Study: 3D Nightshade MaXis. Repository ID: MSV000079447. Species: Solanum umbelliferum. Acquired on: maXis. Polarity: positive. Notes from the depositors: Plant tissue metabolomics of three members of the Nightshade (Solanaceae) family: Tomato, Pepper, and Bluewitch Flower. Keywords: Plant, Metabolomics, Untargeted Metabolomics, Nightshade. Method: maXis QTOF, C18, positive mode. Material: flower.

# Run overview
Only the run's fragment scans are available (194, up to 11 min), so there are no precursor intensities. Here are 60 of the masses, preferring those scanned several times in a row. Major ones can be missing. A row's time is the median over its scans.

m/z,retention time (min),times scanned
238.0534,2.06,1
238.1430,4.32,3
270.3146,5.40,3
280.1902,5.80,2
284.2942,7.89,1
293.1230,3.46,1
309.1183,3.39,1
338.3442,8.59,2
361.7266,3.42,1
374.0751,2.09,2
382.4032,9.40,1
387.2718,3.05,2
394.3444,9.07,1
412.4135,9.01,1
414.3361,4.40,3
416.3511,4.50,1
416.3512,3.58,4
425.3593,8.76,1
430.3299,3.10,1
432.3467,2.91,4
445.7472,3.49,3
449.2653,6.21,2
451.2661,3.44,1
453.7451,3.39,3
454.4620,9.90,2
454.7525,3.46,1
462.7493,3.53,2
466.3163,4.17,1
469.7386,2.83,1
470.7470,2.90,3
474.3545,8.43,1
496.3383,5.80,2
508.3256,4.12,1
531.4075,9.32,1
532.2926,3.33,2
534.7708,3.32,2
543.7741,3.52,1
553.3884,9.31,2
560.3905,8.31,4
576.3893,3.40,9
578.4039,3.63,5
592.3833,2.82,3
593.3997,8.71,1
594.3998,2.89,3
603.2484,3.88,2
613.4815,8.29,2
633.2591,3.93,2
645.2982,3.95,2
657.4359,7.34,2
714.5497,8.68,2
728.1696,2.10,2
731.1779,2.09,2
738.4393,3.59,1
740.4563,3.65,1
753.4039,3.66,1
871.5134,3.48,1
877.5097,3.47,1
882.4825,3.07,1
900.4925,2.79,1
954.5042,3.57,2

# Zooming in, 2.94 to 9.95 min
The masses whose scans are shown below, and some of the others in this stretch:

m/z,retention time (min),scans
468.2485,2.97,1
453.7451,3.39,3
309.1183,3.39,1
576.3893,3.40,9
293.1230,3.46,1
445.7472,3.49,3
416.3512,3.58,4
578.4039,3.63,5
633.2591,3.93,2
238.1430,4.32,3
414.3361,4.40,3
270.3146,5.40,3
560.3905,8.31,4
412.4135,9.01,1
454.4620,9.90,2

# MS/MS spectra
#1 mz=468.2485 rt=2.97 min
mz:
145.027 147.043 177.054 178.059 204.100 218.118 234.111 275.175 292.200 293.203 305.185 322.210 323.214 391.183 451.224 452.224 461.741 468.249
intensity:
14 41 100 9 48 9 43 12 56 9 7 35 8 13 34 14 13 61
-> Composition C26H34N3O5+; not identified further.
Peaks: 468.249 C26H34N3O5+ (precursor) | 451.224 C26H31N2O5+ loss of NH3 | 322.210 C17H28N3O3+ | 305.185 C17H25N2O3+ | 292.200 C16H26N3O2+ | 275.175 C16H23N2O2+ | 234.111 C13H16NO3+ | 218.118 C13H16NO2+ | 204.100 C12H14NO2+ | 177.054 C10H9O3+ | 147.043 C9H7O2+

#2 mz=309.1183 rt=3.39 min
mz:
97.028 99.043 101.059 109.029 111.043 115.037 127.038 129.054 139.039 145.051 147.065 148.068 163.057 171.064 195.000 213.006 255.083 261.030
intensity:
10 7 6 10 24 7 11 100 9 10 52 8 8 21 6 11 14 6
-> Ion formula probably C12H21O9+.
Possible structures for C12H22O10 [M+H-H2O]+ (probability): 20% Neohesperidose, CC1OC(OC2C(O)OC(CO)C(O)C2O)C(O)C(O)C1O | 80% other
Peaks: 171.064 C8H11O4+ | 147.065 C6H11O4+ | 139.039 C7H7O3+ | 129.054 C6H9O3+ | 127.038 C6H7O3+ | 111.043 C6H7O2+ | 109.029 C6H5O2+ | 101.059 C5H9O2+ | 99.043 C5H7O2+ | 97.028 C5H5O2+

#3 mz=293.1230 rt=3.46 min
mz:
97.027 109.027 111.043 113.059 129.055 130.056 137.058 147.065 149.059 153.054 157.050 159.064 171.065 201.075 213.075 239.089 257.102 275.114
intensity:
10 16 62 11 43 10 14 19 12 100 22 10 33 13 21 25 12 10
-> Composition C12H21O8+; not identified further.
Peaks: 275.114 C12H19O7+ loss of H2O | 257.102 C12H17O6+ loss of 2 H2O | 213.075 C10H13O5+ | 201.075 C9H13O5+ loss of C3H8O3 | 171.065 C8H11O4+ | 159.064 C7H11O4+ | 157.050 C7H9O4+ | 153.054 C8H9O3+ | 149.059 C9H9O2+ | 147.065 C6H11O4+ | 137.058 C8H9O2+ | 129.055 C6H9O3+ | 113.059 C6H9O2+ | 111.043 C6H7O2+ | 97.027 C5H5O2+

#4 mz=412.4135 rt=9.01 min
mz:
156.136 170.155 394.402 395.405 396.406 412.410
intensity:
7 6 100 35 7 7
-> C26H54NO2+; most likely C26H53NO2 as [M+H]+. No structure assigned.
Peaks: 412.410 C26H54NO2+ (precursor) | 394.402 C26H52NO+ loss of H2O | 170.155 C10H20NO+

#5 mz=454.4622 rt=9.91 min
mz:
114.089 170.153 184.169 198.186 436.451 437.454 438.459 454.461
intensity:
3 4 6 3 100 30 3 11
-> C29H60NO2+; most likely C29H59NO2 as [M+H]+. No structure assigned.
Possible structures for C29H59NO2 [M+H]+ (probability): 13% CCCCCCCCCCCCCCCCCCCCCC(O)CC(=O)NCCCCC (in silico) | 8% CCCCCNC(=O)CCCCCCCCCCCCCCCCCCCCCCCO (in silico) | 79% other
Peaks: 454.461 C29H60NO2+ (precursor) | 436.451 C29H58NO+ loss of H2O | 184.169 C11H22NO+

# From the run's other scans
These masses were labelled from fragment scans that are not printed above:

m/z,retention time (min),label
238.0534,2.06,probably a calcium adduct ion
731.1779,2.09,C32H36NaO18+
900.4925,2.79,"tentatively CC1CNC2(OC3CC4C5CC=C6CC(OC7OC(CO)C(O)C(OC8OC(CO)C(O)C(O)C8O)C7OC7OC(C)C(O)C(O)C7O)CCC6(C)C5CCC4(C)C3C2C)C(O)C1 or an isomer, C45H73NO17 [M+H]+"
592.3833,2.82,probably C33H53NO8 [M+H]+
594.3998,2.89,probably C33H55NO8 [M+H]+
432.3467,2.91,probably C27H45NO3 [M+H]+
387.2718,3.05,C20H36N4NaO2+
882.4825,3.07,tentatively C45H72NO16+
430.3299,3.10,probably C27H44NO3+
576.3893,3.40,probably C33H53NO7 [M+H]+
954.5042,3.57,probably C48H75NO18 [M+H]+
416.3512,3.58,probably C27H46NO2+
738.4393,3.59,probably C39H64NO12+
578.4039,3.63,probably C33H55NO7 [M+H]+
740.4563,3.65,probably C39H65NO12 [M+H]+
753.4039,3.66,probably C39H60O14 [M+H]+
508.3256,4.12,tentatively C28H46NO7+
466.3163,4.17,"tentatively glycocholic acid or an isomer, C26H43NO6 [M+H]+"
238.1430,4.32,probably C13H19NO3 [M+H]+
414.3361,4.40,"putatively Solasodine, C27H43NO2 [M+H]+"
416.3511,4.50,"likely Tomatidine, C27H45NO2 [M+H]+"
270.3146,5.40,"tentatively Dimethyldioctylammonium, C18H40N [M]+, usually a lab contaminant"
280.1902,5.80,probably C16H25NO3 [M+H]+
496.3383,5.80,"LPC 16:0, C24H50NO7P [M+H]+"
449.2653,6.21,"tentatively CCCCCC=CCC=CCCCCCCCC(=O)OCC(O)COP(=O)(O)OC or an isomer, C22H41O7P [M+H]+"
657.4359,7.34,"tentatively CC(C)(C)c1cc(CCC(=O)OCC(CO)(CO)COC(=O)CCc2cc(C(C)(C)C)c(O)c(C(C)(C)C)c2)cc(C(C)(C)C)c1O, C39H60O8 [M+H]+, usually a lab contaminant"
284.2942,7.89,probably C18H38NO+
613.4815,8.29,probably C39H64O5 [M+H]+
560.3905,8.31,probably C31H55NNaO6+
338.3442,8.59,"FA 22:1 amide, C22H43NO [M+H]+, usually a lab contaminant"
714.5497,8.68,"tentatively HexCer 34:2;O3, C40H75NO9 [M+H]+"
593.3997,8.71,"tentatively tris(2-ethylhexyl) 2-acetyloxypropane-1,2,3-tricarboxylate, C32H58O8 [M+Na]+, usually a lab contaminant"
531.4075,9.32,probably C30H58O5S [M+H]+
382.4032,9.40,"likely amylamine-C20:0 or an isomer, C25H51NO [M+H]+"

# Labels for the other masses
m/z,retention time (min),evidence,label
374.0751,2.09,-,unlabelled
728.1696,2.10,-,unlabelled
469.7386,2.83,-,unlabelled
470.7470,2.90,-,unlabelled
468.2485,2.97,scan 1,C26H34N3O5+
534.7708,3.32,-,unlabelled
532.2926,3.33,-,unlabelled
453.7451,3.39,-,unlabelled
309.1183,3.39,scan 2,tentatively C12H21O9+
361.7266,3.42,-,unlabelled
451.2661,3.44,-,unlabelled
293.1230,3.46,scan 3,C12H21O8+
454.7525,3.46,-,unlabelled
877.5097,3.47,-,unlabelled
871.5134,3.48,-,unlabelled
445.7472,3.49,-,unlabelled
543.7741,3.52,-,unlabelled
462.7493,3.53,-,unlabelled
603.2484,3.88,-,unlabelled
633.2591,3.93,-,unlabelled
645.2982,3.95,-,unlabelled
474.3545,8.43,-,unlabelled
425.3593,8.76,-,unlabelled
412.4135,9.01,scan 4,probably C26H53NO2 [M+H]+
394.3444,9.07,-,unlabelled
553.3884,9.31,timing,probably [M+Na]+ of the molecule that gives 531.4075 (C30H58O5S)
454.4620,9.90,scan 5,probably C29H59NO2 [M+H]+

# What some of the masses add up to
- At 9.32 min, 2 masses probably come from one molecule, C30H58O5S: 531.4075 [M+H]+ and 553.3884 [M+Na]+.